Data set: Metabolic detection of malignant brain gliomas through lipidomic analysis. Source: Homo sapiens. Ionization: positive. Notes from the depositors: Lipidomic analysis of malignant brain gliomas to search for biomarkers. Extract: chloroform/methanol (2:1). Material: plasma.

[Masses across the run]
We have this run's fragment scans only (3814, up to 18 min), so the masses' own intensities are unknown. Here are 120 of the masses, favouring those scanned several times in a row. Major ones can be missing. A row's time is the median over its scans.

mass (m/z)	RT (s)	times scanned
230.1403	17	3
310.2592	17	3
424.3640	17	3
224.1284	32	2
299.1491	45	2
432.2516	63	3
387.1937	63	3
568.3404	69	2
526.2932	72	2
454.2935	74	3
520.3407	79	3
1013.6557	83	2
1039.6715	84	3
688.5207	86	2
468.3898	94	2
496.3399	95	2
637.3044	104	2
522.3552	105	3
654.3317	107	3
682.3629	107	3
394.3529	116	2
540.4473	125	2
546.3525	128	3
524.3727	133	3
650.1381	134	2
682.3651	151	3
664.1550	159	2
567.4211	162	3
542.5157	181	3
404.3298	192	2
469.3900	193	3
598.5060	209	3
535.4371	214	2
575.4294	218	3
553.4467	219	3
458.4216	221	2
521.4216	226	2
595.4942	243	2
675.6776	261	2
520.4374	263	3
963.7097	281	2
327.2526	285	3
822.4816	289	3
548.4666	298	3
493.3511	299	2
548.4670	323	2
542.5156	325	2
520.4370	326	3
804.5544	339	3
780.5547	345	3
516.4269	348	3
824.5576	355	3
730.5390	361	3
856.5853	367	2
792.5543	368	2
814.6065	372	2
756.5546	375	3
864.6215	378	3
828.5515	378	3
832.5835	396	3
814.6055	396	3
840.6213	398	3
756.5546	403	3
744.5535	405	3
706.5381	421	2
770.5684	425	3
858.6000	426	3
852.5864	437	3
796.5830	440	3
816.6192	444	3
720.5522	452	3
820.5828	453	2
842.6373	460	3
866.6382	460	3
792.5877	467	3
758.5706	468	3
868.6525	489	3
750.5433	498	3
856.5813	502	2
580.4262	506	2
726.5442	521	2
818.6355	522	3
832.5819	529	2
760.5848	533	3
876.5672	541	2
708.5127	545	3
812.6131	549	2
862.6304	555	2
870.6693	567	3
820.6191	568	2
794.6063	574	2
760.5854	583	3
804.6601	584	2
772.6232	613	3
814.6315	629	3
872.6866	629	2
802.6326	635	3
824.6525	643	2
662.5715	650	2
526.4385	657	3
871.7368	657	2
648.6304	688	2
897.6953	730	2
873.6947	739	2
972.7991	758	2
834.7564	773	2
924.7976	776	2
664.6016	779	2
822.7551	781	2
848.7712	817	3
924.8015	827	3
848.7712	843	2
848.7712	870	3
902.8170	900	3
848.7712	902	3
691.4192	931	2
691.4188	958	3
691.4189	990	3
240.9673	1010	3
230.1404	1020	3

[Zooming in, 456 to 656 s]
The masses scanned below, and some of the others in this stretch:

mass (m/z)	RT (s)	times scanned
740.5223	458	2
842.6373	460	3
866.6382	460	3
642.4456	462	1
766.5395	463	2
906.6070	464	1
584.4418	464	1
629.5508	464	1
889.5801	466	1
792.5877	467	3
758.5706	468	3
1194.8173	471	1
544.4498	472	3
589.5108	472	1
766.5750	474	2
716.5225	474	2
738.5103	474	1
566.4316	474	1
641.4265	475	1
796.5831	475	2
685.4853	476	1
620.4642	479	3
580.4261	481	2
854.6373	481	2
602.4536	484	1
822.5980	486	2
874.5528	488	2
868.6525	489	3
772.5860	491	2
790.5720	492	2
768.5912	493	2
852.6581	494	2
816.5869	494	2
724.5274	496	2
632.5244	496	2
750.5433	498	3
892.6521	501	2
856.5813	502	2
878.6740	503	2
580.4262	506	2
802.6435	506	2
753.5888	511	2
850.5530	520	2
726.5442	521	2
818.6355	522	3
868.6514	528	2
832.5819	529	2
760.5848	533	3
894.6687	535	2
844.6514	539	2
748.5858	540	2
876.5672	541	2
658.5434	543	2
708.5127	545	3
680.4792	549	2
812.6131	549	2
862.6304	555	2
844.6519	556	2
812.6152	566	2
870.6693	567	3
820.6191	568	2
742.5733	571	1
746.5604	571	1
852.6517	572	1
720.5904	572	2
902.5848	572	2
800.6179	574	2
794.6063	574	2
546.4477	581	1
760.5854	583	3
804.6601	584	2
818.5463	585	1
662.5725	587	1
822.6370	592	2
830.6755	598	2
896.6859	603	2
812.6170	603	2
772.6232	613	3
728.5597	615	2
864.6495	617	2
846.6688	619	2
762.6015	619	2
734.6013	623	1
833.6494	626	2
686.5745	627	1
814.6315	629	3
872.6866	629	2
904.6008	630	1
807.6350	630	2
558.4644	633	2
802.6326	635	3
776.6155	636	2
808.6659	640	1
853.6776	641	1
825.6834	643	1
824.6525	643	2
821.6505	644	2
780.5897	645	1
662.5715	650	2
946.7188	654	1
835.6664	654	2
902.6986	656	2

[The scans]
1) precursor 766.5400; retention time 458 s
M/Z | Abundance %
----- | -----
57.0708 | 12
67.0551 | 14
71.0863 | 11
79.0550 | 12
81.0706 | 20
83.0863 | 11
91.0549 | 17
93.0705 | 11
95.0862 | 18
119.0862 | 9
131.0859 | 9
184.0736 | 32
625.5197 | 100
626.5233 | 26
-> Composition C43H77NO8P+; not identified further. Likely class: Glycerophospholipids.
Peak formulas, by exact mass:
m/z 184.0736 C5H15NO4P+
m/z 131.0859 C10H11+
m/z 119.0862 C9H11+
m/z 95.0862 C7H11+
m/z 93.0705 C7H9+
m/z 91.0549 C7H7+
m/z 83.0863 C6H11+
m/z 81.0706 C6H9+
m/z 79.0550 C6H7+
m/z 71.0863 C5H11+
m/z 67.0551 C5H7+
m/z 57.0708 C4H9+

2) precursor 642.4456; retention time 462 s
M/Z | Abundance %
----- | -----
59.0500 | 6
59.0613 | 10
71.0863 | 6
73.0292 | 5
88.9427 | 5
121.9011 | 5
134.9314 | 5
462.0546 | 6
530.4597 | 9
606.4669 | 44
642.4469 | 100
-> Small ions: 73.0292 C3H5O2+, 71.0863 C5H11+, 59.0613 C2H7N2+, 59.0500 C3H7O+.

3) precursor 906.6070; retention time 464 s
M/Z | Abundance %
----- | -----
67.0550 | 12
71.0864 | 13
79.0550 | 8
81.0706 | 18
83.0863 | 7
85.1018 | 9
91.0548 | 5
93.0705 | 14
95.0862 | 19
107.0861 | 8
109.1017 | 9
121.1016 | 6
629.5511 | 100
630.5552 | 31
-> phosphatidylinositol; PI 38:3; C47H85O13P; [M+NH4]+. Sum composition; the individual chains are not resolved.
Peak formulas, by exact mass:
m/z 629.5511 C41H73O4+
m/z 121.1016 C9H13+
m/z 109.1017 C8H13+
m/z 107.0861 C8H11+
m/z 95.0862 C7H11+
m/z 93.0705 C7H9+
m/z 91.0548 C7H7+
m/z 85.1018 C6H13+
m/z 83.0863 C6H11+
m/z 81.0706 C6H9+
m/z 79.0550 C6H7+
m/z 71.0864 C5H11+
m/z 67.0550 C5H7+

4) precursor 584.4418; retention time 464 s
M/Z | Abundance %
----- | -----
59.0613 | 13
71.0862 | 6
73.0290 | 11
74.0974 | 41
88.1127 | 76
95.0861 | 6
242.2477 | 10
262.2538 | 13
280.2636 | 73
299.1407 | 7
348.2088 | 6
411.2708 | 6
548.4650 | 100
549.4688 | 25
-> Precursor loses HCl to 548.4650. Small ions: 95.0861 C7H11+, 88.1127 C5H14N+, 74.0974 C4H12N+, 73.0290 C3H5O2+, 71.0862 C5H11+, 59.0613 C2H7N2+.

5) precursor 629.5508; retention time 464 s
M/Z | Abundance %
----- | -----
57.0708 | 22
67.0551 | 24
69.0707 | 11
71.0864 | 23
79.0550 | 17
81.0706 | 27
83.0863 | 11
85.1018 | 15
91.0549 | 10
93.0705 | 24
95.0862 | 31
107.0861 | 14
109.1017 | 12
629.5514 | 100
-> Ion formula probably C41H73O4+.
Peak formulas, by exact mass:
m/z 629.5514 C41H73O4+ (precursor)
m/z 109.1017 C8H13+
m/z 107.0861 C8H11+
m/z 95.0862 C7H11+
m/z 93.0705 C7H9+
m/z 91.0549 C7H7+
m/z 85.1018 C6H13+
m/z 83.0863 C6H11+
m/z 81.0706 C6H9+
m/z 79.0550 C6H7+
m/z 71.0864 C5H11+
m/z 69.0707 C5H9+
m/z 67.0551 C5H7+
m/z 57.0708 C4H9+

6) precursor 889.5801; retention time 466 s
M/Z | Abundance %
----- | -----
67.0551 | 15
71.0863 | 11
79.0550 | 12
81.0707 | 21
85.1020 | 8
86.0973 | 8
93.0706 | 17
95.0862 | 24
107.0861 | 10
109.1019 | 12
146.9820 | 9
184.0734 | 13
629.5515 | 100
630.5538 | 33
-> Appears at about the same time as scan 3, and together they fit one molecule, C47H85O13P, as [M+NH4]+ there and [M+H]+ here. The ion is then C47H86O13P+.
Peak formulas, by exact mass:
m/z 629.5515 C41H73O4+
m/z 109.1019 C8H13+
m/z 107.0861 C8H11+
m/z 95.0862 C7H11+
m/z 93.0706 C7H9+
m/z 85.1020 C6H13+
m/z 81.0707 C6H9+
m/z 79.0550 C6H7+
m/z 71.0863 C5H11+
m/z 67.0551 C5H7+

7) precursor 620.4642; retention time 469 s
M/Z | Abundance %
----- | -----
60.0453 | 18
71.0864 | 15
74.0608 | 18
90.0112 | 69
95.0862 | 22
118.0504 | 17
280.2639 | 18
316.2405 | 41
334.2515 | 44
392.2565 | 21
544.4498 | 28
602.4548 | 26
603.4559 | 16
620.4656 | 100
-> Formula candidates: C33H67NO7P+ 0.79; C35H62N3O6+ 0.19. The first would be C33H66NO7P as [M+H]+. Assuming C33H67NO7P+: peaks explained: 602.4548 C33H65NO6P+, 544.4498 C31H63NO4P+, 392.2565 C19H39NO5P+, 334.2515 C17H37NO3P+, 280.2639 C18H34NO+, 118.0504 C4H8NO3+, 95.0862 C7H11+, 74.0608 C3H8NO+, 71.0864 C5H11+, 60.0453 C2H6NO+. Precursor loses H2O to 602.4548.

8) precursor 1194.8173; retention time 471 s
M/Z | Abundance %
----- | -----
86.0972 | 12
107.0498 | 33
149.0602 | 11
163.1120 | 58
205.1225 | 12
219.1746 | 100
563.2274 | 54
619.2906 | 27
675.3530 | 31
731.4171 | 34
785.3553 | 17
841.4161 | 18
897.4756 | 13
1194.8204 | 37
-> Likely Antioxidant 1010, CC(C)(C)c1cc(CCC(=O)OCC(COC(=O)CCc2cc(C(C)(C)C)c(O)c(C(C)(C)C)c2)(COC(=O)CCc2cc(C(C)(C)C)c(O)c(C(C)(C)C)c2)COC(=O)CCc2cc(C(C)(C)C)c(O)c(C(C)(C)C)c2)cc(C(C)(C)C)c1O (C73H108O12, [M+NH4]+).
Chance of each structure for C73H108O12 [M+NH4]+:
Antioxidant 1010, CC(C)(C)c1cc(CCC(=O)OCC(COC(=O)CCc2cc(C(C)(C)C)c(O)c(C(C)(C)C)c2)(COC(=O)CCc2cc(C(C)(C)C)c(O)c(C(C)(C)C)c2)COC(=O)CCc2cc(C(C)(C)C)c(O)c(C(C)(C)C)c2)cc(C(C)(C)C)c1O 0.83
not listed 0.17
Peak formulas, by exact mass:
m/z 1194.8204 C73H112NO12+ (precursor)
m/z 841.4161 C49H61O12+
m/z 785.3553 C45H53O12+
m/z 731.4171 C44H59O9+
m/z 675.3530 C40H51O9+
m/z 219.1746 C15H23O+ (piece *Cc1cc(C(C)(C)C)c(O)c(C(C)(C)C)c1)
m/z 205.1225 C13H17O2+
m/z 163.1120 C11H15O+
m/z 149.0602 C9H9O2+
m/z 107.0498 C7H7O+ hydroxybenzyl

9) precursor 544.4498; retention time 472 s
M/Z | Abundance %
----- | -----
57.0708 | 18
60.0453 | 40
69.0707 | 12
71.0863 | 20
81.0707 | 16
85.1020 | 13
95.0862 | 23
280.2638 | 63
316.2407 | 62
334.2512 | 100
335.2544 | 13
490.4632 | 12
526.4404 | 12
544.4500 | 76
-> Formula candidates: C31H63NO4P+ 0.44. Precursor loses H2O to 526.4404. Small ions: 95.0862 C7H11+, 85.1020 C6H13+, 81.0707 C6H9+, 71.0863 C5H11+, 69.0707 C5H9+, 60.0453 C2H6NO+, 57.0708 C4H9+.

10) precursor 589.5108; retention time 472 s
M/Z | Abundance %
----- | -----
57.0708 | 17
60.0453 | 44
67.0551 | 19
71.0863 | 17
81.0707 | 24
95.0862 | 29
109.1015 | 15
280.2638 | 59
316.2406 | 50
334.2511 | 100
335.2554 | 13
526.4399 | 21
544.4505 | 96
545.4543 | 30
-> Small ions: 109.1015 C8H13+, 95.0862 C7H11+, 81.0707 C6H9+, 71.0863 C5H11+, 67.0551 C5H7+, 60.0453 C2H6NO+, 57.0708 C4H9+.

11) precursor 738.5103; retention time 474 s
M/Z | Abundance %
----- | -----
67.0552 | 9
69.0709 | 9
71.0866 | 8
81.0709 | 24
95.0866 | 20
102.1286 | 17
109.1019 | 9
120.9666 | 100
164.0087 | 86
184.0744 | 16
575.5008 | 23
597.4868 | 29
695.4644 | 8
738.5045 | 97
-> Composition C39H74NNaO8P+; not identified further.
Peak formulas, by exact mass:
m/z 738.5045 C39H74NNaO8P+ (precursor)
m/z 695.4644 C37H69NaO8P+
m/z 597.4868 C37H66NaO4+
m/z 164.0087 C2H8NNaO4P+
m/z 109.1019 C8H13+
m/z 102.1286 C6H16N+
m/z 95.0866 C7H11+
m/z 81.0709 C6H9+
m/z 71.0866 C5H11+
m/z 69.0709 C5H9+
m/z 67.0552 C5H7+

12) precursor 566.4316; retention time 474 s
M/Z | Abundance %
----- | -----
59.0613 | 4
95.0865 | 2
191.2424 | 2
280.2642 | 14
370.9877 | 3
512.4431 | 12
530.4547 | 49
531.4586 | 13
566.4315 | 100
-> Precursor loses HCl to 530.4547. Small ions: 59.0613 C2H7N2+.

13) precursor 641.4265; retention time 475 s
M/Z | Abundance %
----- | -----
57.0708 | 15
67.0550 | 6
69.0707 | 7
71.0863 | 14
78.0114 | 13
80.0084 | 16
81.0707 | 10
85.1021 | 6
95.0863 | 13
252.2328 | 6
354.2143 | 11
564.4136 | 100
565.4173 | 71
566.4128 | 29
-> Small ions: 95.0863 C7H11+, 85.1021 C6H13+, 81.0707 C6H9+, 71.0863 C5H11+, 69.0707 C5H9+, 67.0550 C5H7+, 57.0708 C4H9+.

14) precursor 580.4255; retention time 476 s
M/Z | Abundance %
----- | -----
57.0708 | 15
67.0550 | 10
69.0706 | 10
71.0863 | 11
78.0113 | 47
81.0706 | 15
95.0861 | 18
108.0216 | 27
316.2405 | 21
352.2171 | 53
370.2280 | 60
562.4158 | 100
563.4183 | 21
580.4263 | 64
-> Precursor loses H2O to 562.4158. Small ions: 95.0861 C7H11+, 81.0706 C6H9+, 71.0863 C5H11+, 69.0706 C5H9+, 67.0550 C5H7+, 57.0708 C4H9+.

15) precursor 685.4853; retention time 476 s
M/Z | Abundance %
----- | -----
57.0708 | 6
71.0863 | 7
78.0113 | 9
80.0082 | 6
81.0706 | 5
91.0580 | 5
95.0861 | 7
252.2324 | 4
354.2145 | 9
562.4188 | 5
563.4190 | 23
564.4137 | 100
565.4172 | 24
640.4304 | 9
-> Small ions: 95.0861 C7H11+, 71.0863 C5H11+, 57.0708 C4H9+.

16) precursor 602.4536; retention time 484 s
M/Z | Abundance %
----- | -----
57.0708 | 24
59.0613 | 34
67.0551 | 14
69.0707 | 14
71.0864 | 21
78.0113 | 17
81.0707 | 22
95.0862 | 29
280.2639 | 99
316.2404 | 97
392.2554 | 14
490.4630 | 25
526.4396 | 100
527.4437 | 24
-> Formula candidates: C35H60N3O5+ 0.12. Small ions: 95.0862 C7H11+, 81.0707 C6H9+, 71.0864 C5H11+, 69.0707 C5H9+, 67.0551 C5H7+, 59.0613 C2H7N2+, 57.0708 C4H9+.

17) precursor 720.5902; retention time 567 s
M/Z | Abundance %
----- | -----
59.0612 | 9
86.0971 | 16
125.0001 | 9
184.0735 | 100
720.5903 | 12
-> Level 3: PC O-32:0 | C40H82NO7P | [M+H]+. Only the total of carbons and double bonds is known.
Peak formulas, by exact mass:
m/z 720.5903 C40H83NO7P+ (precursor)
m/z 184.0735 C5H15NO4P+
m/z 125.0001 C2H6O4P+
m/z 86.0971 C5H12N+

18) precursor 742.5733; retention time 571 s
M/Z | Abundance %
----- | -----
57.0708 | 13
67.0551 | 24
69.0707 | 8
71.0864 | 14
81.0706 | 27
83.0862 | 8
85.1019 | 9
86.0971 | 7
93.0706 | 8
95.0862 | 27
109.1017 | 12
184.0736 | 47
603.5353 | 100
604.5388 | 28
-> Elutes with scan 17, and the two masses fit one molecule, C40H82NO7P, as [M+H]+ there and [M+Na]+ here. So this ion is probably C40H82NNaO7P+.
Peak formulas, by exact mass:
m/z 109.1017 C8H13+
m/z 95.0862 C7H11+
m/z 93.0706 C7H9+
m/z 86.0971 C5H12N+
m/z 85.1019 C6H13+
m/z 83.0862 C6H11+
m/z 81.0706 C6H9+
m/z 71.0864 C5H11+
m/z 69.0707 C5H9+
m/z 67.0551 C5H7+
m/z 57.0708 C4H9+

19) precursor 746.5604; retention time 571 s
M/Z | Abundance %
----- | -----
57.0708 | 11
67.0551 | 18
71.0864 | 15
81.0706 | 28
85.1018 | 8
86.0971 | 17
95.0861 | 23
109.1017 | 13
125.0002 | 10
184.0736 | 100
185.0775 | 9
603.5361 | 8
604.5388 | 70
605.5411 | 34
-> Small ions: 109.1017 C8H13+, 95.0861 C7H11+, 86.0971 C5H12N+, 85.1018 C6H13+, 81.0706 C6H9+, 71.0864 C5H11+, 67.0551 C5H7+, 57.0708 C4H9+.

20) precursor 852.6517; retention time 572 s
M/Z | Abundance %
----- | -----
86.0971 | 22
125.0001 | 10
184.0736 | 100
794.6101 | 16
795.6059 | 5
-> Ion formula probably C49H91NO8P+.
Peak formulas, by exact mass:
m/z 794.6101 C46H85NO7P+
m/z 184.0736 C5H15NO4P+
m/z 125.0001 C2H6O4P+
m/z 86.0971 C5H12N+

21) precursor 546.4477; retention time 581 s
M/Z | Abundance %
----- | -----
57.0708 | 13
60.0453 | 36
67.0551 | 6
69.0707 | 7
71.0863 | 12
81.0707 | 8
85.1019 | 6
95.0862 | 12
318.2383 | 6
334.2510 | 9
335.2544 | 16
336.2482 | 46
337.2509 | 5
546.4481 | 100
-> Small ions: 95.0862 C7H11+, 85.1019 C6H13+, 81.0707 C6H9+, 71.0863 C5H11+, 69.0707 C5H9+, 67.0551 C5H7+, 60.0453 C2H6NO+, 57.0708 C4H9+.

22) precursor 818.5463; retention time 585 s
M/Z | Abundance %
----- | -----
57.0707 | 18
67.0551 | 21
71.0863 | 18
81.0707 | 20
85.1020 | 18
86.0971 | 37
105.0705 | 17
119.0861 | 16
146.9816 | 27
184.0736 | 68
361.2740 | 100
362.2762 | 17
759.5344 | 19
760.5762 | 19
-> Small ions: 119.0861 C9H11+, 105.0705 C8H9+, 86.0971 C5H12N+, 85.1020 C6H13+, 81.0707 C6H9+, 71.0863 C5H11+, 67.0551 C5H7+, 57.0707 C4H9+.

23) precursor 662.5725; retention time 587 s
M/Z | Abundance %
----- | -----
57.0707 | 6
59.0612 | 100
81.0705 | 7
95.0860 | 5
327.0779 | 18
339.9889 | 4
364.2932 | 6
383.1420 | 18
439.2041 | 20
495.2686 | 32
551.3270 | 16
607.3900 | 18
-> Ion formula probably C41H76NO5+. Much of the strong signal is not assigned to this ion.

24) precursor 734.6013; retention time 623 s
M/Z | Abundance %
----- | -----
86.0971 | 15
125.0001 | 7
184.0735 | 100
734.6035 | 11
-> Likely formula C41H84NO7P ([M+H]+, ion C41H85NO7P+).
Peak formulas, by exact mass:
m/z 734.6035 C41H85NO7P+ (precursor)
m/z 184.0735 C5H15NO4P+
m/z 125.0001 C2H6O4P+
m/z 86.0971 C5H12N+

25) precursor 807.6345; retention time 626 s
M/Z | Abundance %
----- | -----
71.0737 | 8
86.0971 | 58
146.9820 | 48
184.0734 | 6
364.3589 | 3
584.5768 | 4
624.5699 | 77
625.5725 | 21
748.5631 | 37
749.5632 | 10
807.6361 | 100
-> A weak lead: SM 40:2;O2, C45H89N2O6P, [M+Na]+.
Peak formulas, by exact mass:
m/z 807.6361 C45H89N2NaO6P+ (precursor)
m/z 749.5632 C41H79N2NaO6P+
m/z 748.5631 C42H80NNaO6P+
m/z 146.9820 C2H5NaO4P+
m/z 86.0971 C5H12N+

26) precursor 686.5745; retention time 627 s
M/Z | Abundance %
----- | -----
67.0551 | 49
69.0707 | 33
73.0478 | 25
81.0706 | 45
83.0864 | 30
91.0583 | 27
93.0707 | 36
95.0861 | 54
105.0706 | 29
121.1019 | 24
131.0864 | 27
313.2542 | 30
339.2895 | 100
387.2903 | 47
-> Ion formula probably C43H76NO5+.
Peak formulas, by exact mass:
m/z 387.2903 C25H39O3+
m/z 339.2895 C21H39O3+
m/z 313.2542 C22H33O+
m/z 131.0864 C10H11+
m/z 121.1019 C9H13+
m/z 105.0706 C8H9+
m/z 95.0861 C7H11+
m/z 93.0707 C7H9+
m/z 83.0864 C6H11+
m/z 81.0706 C6H9+
m/z 69.0707 C5H9+
m/z 67.0551 C5H7+

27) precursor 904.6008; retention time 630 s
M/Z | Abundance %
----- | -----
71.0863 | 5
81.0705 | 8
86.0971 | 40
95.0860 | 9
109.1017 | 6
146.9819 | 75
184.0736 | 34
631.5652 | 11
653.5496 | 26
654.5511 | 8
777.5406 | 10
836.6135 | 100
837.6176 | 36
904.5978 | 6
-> Small ions: 109.1017 C8H13+, 95.0860 C7H11+, 86.0971 C5H12N+, 81.0705 C6H9+, 71.0863 C5H11+.

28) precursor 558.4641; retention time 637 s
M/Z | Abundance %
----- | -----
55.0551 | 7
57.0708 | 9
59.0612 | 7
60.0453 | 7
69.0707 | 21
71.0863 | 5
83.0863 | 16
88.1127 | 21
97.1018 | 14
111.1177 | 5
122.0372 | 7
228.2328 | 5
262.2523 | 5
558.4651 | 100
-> Formula candidates: C34H60N3O3+ 0.10. Small ions: 111.1177 C8H15+, 97.1018 C7H13+, 88.1127 C5H14N+, 83.0863 C6H11+, 71.0863 C5H11+, 69.0707 C5H9+, 60.0453 C2H6NO+, 59.0612 C2H7N2+, 57.0708 C4H9+, 55.0551 C4H7+.

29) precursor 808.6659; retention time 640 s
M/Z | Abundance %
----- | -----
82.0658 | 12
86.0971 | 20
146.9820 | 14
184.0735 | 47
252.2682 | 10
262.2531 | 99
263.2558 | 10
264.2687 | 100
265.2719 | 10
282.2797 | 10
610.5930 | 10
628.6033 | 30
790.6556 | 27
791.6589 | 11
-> [M+H]+ of HexCer 42:3;O2, C48H89NO8 (rule-based lipid annotation).
Peak formulas, by exact mass:
m/z 790.6556 C48H88NO7+
m/z 610.5930 C42H76NO+
m/z 282.2797 C18H36NO+
m/z 264.2687 C18H34N+
m/z 262.2531 C18H32N+
m/z 252.2682 C17H34N+
m/z 82.0658 C5H8N+

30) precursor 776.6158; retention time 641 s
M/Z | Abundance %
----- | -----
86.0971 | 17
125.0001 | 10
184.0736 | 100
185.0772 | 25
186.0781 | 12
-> phosphatidylcholine; PC 35:0; C43H86NO8P; [M+H]+.
Peak formulas, by exact mass:
m/z 184.0736 C5H15NO4P+
m/z 125.0001 C2H6O4P+
m/z 86.0971 C5H12N+

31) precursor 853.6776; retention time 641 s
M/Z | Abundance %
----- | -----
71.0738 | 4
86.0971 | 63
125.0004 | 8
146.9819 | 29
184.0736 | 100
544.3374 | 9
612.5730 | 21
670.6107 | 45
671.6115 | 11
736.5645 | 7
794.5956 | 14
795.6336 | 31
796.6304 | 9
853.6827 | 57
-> Ion formula probably C47H95N2NaO7P+. Another ion of the same compound would help confirm this.
Peak formulas, by exact mass:
m/z 853.6827 C47H95N2NaO7P+ (precursor)
m/z 736.5645 C41H80NNaO6P+
m/z 612.5730 C39H75NNaO2+
m/z 544.3374 C26H52NNaO7P+
m/z 146.9819 C2H5NaO4P+
m/z 86.0971 C5H12N+

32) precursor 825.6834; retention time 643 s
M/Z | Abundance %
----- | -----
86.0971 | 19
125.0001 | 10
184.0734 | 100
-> [M+H]+ of SM 43:3;O2, C48H93N2O6P.
Peak formulas, by exact mass:
m/z 184.0734 C5H15NO4P+
m/z 125.0001 C2H6O4P+
m/z 86.0971 C5H12N+

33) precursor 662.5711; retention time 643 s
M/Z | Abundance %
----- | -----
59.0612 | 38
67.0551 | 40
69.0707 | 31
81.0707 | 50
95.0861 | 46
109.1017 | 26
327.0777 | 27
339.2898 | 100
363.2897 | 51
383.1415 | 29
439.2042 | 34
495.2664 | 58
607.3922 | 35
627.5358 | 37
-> The fragments point to diacylglycerol: DG 18:1_20:3, C41H72O5, [M+NH4]+.
Peak formulas, by exact mass:
m/z 627.5358 C41H71O4+
m/z 363.2897 C23H39O3+
m/z 339.2898 C21H39O3+
m/z 109.1017 C8H13+
m/z 95.0861 C7H11+
m/z 81.0707 C6H9+
m/z 69.0707 C5H9+
m/z 67.0551 C5H7+

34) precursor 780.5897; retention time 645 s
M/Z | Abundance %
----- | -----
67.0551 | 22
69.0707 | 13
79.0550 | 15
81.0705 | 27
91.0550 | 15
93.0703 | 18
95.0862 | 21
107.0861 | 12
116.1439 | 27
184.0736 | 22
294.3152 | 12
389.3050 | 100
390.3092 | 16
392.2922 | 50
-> Composition C45H83NO7P+; not identified further.
Peak formulas, by exact mass:
m/z 392.2922 C20H43NO4P+
m/z 389.3050 C25H41O3+
m/z 294.3152 C20H40N+
m/z 184.0736 C5H15NO4P+
m/z 116.1439 C7H18N+
m/z 107.0861 C8H11+
m/z 95.0862 C7H11+
m/z 93.0703 C7H9+
m/z 91.0550 C7H7+
m/z 81.0705 C6H9+
m/z 79.0550 C6H7+
m/z 69.0707 C5H9+
m/z 67.0551 C5H7+

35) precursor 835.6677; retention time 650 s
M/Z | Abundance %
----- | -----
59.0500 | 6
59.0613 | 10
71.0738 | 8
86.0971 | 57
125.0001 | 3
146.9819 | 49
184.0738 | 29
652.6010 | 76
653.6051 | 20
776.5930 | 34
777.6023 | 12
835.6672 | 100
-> Composition C47H93N2NaO6P+; not identified further.
Peak formulas, by exact mass:
m/z 835.6672 C47H93N2NaO6P+ (precursor)
m/z 776.5930 C44H84NNaO6P+
m/z 146.9819 C2H5NaO4P+
m/z 86.0971 C5H12N+
m/z 59.0613 C2H7N2+
m/z 59.0500 C3H7O+

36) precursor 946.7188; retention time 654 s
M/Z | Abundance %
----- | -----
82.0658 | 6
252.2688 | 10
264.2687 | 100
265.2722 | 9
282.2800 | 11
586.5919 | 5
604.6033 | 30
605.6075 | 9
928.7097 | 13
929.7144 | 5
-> Likely formula C52H99NO13 ([M+H]+, ion C52H100NO13+). Likely class: Sphingolipids.
Peak formulas, by exact mass:
m/z 928.7097 C52H98NO12+
m/z 604.6033 C40H78NO2+
m/z 586.5919 C40H76NO+
m/z 282.2800 C18H36NO+
m/z 264.2687 C18H34N+
m/z 252.2688 C17H34N+
m/z 82.0658 C5H8N+

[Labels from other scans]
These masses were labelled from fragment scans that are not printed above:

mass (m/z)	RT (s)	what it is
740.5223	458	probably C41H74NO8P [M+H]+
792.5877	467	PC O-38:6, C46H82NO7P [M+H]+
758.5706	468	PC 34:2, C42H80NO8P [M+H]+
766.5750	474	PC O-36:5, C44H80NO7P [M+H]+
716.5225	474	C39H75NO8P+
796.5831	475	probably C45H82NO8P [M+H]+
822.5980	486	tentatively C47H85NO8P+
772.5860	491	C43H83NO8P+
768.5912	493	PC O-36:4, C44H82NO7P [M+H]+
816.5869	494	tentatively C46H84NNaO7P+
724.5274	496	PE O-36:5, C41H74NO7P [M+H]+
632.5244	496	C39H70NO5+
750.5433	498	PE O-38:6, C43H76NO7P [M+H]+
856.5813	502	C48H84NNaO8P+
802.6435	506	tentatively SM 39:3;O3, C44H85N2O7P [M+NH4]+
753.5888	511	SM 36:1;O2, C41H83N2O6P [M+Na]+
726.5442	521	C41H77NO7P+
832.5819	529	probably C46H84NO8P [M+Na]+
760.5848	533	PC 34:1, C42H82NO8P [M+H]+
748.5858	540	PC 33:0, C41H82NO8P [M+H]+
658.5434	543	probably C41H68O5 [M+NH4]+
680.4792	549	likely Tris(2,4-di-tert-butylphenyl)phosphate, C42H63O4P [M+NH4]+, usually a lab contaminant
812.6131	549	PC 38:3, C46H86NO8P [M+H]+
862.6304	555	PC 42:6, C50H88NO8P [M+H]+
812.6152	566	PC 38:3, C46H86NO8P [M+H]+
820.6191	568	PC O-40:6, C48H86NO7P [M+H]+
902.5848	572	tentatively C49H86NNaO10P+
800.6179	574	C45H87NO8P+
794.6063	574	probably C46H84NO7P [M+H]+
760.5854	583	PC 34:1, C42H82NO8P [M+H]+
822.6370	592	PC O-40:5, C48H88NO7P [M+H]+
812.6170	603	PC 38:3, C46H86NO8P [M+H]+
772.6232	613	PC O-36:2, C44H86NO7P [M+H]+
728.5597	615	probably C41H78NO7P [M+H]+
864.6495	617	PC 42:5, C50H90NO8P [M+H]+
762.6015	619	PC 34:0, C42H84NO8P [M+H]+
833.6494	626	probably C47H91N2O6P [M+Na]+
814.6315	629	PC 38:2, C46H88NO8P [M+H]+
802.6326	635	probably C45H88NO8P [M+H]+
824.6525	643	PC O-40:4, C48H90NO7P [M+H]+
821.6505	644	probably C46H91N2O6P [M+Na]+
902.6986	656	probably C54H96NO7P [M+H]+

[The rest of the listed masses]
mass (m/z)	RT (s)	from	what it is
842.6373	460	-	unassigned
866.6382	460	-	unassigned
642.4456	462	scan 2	unassigned
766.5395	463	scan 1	C43H77NO8P+
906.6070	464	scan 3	PI 38:3, C47H85O13P [M+NH4]+
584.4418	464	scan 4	unassigned
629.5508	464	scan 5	tentatively C41H73O4+
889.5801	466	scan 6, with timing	probably [M+H]+ of the molecule that gives 906.6070 (PI 38:3)
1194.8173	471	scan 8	likely Antioxidant 1010, C73H108O12 [M+NH4]+, usually a lab contaminant
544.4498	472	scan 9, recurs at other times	unassigned (perhaps background, or a peak's tail)
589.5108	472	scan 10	unassigned
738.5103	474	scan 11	C39H74NNaO8P+
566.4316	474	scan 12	unassigned
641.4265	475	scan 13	unassigned
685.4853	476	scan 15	unassigned
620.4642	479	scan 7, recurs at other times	unassigned (perhaps background, or a peak's tail)
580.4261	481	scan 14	unassigned
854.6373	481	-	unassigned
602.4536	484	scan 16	unassigned
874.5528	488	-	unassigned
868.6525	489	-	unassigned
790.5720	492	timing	probably [M+Na]+ of the molecule that gives 768.5912 (PC O-36:4)
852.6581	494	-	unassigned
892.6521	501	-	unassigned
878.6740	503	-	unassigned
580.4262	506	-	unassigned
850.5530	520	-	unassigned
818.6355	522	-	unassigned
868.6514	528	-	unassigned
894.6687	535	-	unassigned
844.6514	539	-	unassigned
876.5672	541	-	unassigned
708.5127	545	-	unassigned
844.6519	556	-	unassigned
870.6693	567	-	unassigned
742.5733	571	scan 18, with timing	probably [M+Na]+ of the molecule that gives 720.5904 (PC O-32:0)
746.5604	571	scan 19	unassigned
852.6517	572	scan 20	tentatively C49H91NO8P+
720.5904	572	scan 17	PC O-32:0, C40H82NO7P [M+H]+
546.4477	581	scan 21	unassigned
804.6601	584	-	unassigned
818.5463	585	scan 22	unassigned
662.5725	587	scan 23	tentatively C41H76NO5+ (the spectrum may be mixed)
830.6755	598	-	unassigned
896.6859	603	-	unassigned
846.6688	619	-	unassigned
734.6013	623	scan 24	probably C41H84NO7P [M+H]+
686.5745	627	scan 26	tentatively C43H76NO5+
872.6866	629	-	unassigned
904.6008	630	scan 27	unassigned
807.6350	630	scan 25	tentatively SM 40:2;O2, C45H89N2O6P [M+Na]+
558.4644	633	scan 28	unassigned
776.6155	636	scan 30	PC 35:0, C43H86NO8P [M+H]+
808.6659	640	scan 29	HexCer 42:3;O2, C48H89NO8 [M+H]+
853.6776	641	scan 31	tentatively C47H95N2NaO7P+
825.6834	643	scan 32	SM 43:3;O2, C48H93N2O6P [M+H]+
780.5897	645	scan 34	C45H83NO7P+
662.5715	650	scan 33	DG 18:1_20:3, C41H72O5 [M+NH4]+
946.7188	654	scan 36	probably C52H99NO13 [M+H]+
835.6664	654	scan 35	C47H93N2NaO6P+

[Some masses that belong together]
- At 464 s, 2 masses probably come from one molecule, PI 38:3 (C47H85O13P): 906.6070 [M+NH4]+ and 889.5801 [M+H]+.
- At 493 s, 2 masses probably come from one molecule, PC O-36:4 (C44H82NO7P): 768.5912 [M+H]+ and 790.5720 [M+Na]+.
- At 572 s, 2 masses probably come from one molecule, PC O-32:0 (C40H82NO7P): 720.5904 [M+H]+ and 742.5733 [M+Na]+.